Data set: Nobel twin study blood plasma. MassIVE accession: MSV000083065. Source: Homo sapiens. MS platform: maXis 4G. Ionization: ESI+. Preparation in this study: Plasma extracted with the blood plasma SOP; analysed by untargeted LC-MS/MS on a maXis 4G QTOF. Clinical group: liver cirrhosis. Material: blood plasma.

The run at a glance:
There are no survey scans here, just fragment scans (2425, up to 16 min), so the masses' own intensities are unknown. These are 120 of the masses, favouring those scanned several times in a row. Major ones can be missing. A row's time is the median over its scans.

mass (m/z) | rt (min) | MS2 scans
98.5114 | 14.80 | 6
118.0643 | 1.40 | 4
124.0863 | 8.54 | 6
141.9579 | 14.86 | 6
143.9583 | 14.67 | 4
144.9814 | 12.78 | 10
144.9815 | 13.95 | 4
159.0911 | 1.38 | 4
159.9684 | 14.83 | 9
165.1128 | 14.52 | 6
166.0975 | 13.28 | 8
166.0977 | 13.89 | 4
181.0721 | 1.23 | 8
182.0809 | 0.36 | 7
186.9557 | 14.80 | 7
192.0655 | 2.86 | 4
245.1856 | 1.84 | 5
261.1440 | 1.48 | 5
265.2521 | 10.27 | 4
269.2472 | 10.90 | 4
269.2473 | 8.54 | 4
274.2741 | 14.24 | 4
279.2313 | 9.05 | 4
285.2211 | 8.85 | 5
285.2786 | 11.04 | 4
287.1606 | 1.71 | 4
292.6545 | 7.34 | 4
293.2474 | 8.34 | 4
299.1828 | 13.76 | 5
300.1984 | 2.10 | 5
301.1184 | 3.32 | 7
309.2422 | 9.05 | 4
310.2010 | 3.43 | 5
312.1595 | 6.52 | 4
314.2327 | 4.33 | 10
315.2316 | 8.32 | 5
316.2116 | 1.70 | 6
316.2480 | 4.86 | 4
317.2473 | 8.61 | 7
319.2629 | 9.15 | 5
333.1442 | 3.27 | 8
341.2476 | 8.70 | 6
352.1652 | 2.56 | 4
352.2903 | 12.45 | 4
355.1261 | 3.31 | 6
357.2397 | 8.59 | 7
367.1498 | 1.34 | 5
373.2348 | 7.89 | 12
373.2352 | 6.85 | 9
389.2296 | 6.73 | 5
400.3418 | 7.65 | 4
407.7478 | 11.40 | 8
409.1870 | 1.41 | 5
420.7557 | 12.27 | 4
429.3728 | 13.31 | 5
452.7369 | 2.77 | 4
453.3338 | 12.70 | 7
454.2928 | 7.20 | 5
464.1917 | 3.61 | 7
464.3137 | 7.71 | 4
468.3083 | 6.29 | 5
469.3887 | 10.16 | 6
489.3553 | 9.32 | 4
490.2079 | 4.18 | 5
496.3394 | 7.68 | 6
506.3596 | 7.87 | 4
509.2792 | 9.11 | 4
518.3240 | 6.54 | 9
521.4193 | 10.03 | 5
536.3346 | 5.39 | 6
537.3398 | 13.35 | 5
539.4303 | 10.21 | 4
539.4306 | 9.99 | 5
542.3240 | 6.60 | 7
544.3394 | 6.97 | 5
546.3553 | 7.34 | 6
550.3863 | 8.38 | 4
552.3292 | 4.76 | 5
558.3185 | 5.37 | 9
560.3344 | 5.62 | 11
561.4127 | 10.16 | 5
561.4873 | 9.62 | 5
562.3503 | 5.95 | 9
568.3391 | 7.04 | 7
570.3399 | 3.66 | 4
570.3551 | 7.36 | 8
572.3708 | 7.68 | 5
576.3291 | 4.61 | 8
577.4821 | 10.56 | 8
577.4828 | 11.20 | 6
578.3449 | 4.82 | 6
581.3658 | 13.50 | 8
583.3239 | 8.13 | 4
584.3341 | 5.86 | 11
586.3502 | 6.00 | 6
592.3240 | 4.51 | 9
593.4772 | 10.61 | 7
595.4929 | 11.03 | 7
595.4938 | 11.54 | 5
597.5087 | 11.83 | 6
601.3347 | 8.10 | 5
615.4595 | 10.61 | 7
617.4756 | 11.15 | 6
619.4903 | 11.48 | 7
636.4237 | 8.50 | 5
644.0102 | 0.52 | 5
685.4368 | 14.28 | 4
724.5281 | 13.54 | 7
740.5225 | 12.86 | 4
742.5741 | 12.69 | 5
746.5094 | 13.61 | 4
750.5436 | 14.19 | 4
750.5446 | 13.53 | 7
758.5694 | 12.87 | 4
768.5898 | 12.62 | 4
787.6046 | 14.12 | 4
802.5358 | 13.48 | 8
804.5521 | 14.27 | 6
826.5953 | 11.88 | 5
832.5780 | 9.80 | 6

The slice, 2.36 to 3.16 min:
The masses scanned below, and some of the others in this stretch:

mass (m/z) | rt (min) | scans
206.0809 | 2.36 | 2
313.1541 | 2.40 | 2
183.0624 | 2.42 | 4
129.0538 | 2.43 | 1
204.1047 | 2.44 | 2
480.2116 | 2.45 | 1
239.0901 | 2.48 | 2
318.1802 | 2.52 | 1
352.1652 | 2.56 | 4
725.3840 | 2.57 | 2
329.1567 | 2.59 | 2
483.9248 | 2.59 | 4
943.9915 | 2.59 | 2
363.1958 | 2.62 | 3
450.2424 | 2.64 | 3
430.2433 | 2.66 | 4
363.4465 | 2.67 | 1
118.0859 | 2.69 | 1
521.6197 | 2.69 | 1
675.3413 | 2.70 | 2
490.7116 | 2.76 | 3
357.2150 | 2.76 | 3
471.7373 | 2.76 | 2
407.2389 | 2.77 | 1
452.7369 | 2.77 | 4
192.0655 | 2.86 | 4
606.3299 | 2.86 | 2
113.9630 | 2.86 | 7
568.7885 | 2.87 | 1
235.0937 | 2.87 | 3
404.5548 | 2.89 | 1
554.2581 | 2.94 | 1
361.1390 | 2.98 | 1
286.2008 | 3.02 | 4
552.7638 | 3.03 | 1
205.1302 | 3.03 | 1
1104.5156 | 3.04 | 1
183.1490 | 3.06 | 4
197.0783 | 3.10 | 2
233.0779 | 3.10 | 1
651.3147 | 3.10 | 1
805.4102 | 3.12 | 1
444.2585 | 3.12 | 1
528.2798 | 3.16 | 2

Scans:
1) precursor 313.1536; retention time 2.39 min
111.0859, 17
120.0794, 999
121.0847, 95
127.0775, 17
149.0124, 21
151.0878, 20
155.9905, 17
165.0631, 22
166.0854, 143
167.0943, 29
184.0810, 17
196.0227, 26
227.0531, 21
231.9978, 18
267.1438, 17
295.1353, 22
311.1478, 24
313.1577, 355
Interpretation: [M+H]+ of C18H20N2O3; a weak lead is Phe-Phe, NC(Cc1ccccc1)C(=O)NC(Cc1ccccc1)C(=O)O or something close to it. (p = 0.52). Likely class: Carboxylic acids and derivatives. A better scan would help confirm this.
Assigned peaks:
120.0794 C8H10N+
166.0854 C9H12NO2+

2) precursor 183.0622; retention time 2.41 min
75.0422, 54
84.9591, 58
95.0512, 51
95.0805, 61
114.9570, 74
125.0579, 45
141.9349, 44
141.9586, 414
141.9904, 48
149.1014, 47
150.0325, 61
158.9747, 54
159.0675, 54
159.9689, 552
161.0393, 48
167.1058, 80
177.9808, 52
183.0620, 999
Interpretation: Reads as inorganic or metal-containing ion. A better scan would help confirm this. (p = 0.78)

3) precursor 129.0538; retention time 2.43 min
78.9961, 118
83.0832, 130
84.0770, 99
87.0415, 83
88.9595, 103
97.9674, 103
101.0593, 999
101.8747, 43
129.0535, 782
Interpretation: C6H9O3+; most likely C6H8O3 as [M+H]+. No structure assigned. A better scan would help confirm this. (p = 0.72).
Chance of each structure for C6H8O3 [M+H]+:
Furaneol, CC1=C(O)C(=O)C(C)O1: 0.25
5-methylperoxypenta-2,4-dienal, COOC=CC=CC=O: 0.03
not listed: 0.72
Assigned peaks:
101.0593 C5H9O2+ (loss of CO)
129.0535 C6H9O3+ precursor

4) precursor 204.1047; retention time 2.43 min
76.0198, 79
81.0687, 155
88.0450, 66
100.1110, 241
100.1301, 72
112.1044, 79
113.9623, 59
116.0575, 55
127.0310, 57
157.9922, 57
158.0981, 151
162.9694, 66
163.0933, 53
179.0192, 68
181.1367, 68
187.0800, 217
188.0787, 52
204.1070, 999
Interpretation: Mass differences fit CH2O2 to 158.0981. Fragments with one fitting formula: 100.1110 C6H14N+. No confident formula. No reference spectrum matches.

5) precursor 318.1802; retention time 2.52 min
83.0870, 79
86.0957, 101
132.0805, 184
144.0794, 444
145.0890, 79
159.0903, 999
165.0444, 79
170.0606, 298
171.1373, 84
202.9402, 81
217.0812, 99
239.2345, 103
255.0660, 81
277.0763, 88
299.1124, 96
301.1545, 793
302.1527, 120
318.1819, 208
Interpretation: C17H24N3O3+; most likely C17H23N3O3 as [M+H]+. No structure assigned. (p = 0.94). Likely class: Carboxylic acids and derivatives.
Assigned peaks:
86.0957 C5H12N+
132.0805 C9H10N+
144.0794 C10H10N+
159.0903 C10H11N2+
171.1373 C10H19O2+
301.1545 C17H21N2O3+ (loss of NH3)
318.1819 C17H24N3O3+ precursor

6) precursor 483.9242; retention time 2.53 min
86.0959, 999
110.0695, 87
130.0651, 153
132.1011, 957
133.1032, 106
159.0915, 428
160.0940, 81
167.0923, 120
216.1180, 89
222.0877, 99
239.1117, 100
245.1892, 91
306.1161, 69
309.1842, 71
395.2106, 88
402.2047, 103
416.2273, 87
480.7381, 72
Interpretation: Fragments with one fitting formula: 159.0915 C10H11N2+, 132.1011 C6H14NO2+, 130.0651 C9H8N+, 86.0959 C5H12N+. No confident formula. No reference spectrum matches.

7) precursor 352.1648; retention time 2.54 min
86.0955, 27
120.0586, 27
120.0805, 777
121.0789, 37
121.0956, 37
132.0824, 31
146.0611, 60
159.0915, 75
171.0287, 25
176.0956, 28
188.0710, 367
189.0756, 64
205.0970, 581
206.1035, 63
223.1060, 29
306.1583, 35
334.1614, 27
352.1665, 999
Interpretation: Fragments with one fitting formula: 159.0915 C10H11N2+, 120.0805 C8H10N+. No confident formula. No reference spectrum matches.

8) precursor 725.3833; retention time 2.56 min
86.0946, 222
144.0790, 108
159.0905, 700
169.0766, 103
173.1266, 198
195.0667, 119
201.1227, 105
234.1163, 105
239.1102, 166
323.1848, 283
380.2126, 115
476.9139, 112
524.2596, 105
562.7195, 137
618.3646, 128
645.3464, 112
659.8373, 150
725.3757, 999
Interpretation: Fragments with one fitting formula: 159.0905 C10H11N2+. No confident formula. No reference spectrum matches.

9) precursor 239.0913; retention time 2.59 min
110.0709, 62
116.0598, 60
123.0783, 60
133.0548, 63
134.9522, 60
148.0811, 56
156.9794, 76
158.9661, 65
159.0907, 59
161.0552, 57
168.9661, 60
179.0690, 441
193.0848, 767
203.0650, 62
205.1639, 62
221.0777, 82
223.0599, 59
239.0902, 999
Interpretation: C12H15O5+; most likely C12H14O5 as [M+H]+. No structure assigned. (p = 0.83).
Chance of each structure for C12H14O5 [M+H]+:
3-(4-methoxyphenyl)pentanedioic acid, COc1ccc(C(CC(=O)O)CC(=O)O)cc1: 0.21
3-(3-methoxyphenyl)pentanedioic acid, COc1cccc(C(CC(=O)O)CC(=O)O)c1: 0.04
not listed: 0.75
Assigned peaks:
179.0690 C10H11O3+ (loss of C2H4O2)
193.0848 C11H13O3+ (loss of CH2O2)
223.0599 C11H11O5+ (loss of CH4)
239.0902 C12H15O5+ precursor

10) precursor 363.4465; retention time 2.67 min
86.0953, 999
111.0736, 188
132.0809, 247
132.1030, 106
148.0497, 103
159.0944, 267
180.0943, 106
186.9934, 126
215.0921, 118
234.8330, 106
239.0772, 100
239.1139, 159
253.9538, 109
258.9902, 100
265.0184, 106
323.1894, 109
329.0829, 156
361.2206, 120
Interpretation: Fragments with one fitting formula: 132.0809 C9H10N+, 86.0953 C5H12N+. No confident formula. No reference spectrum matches.

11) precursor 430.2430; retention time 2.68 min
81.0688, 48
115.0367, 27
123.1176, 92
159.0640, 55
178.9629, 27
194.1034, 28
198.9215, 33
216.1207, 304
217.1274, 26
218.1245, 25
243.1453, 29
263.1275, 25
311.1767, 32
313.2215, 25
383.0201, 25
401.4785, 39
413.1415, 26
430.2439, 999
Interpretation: Composition C21H36NO8+; not identified further. A better scan would help confirm this.

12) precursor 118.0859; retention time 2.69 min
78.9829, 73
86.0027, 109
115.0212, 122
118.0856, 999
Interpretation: Best ion formula, uncertain: C5H12NO2+.

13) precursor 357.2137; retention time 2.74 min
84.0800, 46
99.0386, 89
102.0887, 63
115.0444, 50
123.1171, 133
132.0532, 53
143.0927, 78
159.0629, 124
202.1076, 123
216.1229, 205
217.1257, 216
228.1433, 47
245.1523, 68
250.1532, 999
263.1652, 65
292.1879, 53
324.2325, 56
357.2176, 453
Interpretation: Best ion formula, uncertain: C16H29N4O5+. This spectrum alone may not be enough to confirm it. (p = 0.59).
Assigned peaks:
84.0800 C5H10N+
123.1171 C9H15+
143.0927 C5H11N4O+
216.1229 C10H18NO4+
250.1532 C13H20N3O2+

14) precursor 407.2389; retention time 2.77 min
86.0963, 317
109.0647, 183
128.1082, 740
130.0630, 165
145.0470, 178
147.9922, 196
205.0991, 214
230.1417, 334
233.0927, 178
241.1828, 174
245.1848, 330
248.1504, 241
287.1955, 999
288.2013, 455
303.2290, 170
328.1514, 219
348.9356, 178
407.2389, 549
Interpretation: Mass differences fit C6H10O5 to 245.1848. Fragments with one fitting formula: 109.0647 C7H9O+, 86.0963 C5H12N+. No confident formula. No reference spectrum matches.

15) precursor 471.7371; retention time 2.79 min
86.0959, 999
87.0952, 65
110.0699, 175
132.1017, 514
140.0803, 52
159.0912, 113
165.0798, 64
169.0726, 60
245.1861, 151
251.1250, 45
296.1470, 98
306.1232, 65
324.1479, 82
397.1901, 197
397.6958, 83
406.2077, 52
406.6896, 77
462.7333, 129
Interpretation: Fragments with one fitting formula: 159.0912 C10H11N2+, 132.1017 C6H14NO2+, 86.0959 C5H12N+. No confident formula. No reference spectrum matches.

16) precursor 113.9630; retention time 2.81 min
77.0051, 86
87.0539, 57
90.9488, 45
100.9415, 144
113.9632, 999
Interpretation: Likely iron adduct ion: FeC2H4NO+. A better scan would help confirm this. (p = 0.94)

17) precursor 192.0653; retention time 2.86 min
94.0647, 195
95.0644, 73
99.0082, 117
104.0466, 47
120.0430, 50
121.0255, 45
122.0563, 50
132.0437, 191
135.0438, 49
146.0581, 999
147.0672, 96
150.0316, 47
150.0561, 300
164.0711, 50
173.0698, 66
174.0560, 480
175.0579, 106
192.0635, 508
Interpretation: Composition C10H10NO3+; not identified further. A better scan would help confirm this.

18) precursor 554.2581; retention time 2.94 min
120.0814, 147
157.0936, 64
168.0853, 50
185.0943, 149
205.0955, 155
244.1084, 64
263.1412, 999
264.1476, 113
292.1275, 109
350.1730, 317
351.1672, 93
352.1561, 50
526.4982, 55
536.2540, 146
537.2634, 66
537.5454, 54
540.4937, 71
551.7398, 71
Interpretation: Best ion formula, uncertain: C28H36N5O7+. A better scan would help confirm this. (p = 0.74).
Chance of each structure for C28H35N5O7 [M+H]+:
NCC(=O)NC(Cc1ccccc1)C(=O)NC(CO)C(=O)N1CCCC1C(=O)NC(Cc1ccccc1)C(=O)O: 0.12
not listed: 0.88
Assigned peaks:
168.0853 C5H14NO5+
205.0955 C11H13N2O2+
263.1412 C19H19O+
264.1476 C17H18N3+
292.1275 C14H18N3O4+
350.1730 C22H24NO3+

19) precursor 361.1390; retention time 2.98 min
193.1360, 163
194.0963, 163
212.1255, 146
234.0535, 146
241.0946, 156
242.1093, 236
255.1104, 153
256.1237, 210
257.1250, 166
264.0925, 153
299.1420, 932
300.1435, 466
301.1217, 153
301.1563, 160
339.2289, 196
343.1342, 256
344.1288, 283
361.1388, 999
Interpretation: Best ion formula, uncertain: C18H21N2O6+.

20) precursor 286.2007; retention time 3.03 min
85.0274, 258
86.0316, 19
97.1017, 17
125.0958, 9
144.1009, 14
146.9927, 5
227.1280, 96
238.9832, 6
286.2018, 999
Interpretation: C15H27NO4, seen as [M+H]+: CAR 8:1. Class: acylcarnitine.
Assigned peaks:
85.0274 C4H5O2+
97.1017 C7H13+
125.0958 C8H13O+
144.1009 C7H14NO2+
286.2018 C15H28NO4+ precursor

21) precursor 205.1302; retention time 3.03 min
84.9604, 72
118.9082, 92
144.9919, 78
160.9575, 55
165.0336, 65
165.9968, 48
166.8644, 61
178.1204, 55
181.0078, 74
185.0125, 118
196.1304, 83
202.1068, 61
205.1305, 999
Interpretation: Composition C10H18N2NaO+; not identified further. A better scan would help confirm this.

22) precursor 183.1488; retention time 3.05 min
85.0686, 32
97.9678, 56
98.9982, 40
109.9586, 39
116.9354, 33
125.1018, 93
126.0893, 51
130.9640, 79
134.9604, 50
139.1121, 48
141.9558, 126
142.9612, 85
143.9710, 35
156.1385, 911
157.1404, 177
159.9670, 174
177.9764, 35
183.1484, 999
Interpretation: C10H19N2O+; most likely C10H18N2O as [M+H]+. No structure assigned. A better scan would help confirm this. (p = 0.86).
Assigned peaks:
156.1385 C9H18NO+ (loss of HCN)
183.1484 C10H19N2O+ precursor

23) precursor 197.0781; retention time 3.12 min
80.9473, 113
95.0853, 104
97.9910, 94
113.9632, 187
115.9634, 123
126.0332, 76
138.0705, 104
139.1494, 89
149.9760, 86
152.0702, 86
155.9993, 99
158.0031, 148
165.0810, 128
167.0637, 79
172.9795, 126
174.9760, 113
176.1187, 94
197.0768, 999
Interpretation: Composition C8H14NaO4+; not identified further. Another ion of the same compound would help confirm this.

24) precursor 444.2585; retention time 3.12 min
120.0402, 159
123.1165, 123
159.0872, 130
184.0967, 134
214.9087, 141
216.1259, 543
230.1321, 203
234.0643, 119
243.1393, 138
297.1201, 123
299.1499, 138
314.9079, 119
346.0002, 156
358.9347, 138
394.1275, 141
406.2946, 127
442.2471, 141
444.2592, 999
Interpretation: Fragments with one fitting formula: 123.1165 C9H15+. No confident formula. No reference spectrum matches.

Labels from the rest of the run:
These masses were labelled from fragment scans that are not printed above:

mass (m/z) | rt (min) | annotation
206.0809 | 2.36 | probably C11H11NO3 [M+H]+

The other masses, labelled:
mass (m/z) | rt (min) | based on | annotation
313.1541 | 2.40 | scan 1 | tentatively Phe-Phe or an isomer, C18H20N2O3 [M+H]+
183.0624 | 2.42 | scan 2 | probably an inorganic or metal-containing ion
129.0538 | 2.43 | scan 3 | probably C6H8O3 [M+H]+
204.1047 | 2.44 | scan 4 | not assigned
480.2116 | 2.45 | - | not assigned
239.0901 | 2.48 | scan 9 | probably C12H14O5 [M+H]+
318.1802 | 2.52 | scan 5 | probably C17H23N3O3 [M+H]+
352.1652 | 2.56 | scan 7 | not assigned
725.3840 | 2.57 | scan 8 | not assigned
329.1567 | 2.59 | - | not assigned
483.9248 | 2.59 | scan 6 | not assigned
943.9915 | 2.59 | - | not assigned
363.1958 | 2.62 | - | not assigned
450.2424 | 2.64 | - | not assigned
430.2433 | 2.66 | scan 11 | probably C21H36NO8+
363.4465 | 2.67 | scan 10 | not assigned
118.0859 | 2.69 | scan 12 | tentatively C5H12NO2+
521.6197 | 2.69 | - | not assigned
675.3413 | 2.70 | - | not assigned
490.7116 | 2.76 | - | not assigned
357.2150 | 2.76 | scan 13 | tentatively C16H29N4O5+
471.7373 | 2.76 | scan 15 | not assigned
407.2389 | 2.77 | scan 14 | not assigned
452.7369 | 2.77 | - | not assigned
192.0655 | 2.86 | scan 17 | probably C10H10NO3+
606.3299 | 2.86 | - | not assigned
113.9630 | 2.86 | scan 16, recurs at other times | probably an iron adduct ion (perhaps background, or a peak's tail)
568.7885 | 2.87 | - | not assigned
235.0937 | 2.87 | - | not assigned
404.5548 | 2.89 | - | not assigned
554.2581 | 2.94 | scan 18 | tentatively C28H36N5O7+
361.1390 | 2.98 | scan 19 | tentatively C18H21N2O6+
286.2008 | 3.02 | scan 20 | putatively CAR 8:1, C15H27NO4 [M+H]+
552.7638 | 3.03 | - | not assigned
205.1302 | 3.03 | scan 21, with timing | probably [M+Na]+ of the molecule that gives 183.1490 (C10H18N2O)
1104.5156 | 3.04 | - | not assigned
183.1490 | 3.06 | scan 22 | probably C10H18N2O [M+H]+
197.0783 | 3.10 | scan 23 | probably C8H14NaO4+
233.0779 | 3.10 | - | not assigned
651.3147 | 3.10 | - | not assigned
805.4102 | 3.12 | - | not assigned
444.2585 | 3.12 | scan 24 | not assigned
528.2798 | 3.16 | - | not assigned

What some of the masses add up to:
- At 3.06 min, 2 masses probably come from one molecule, C10H18N2O: 183.1490 [M+H]+ and 205.1302 [M+Na]+.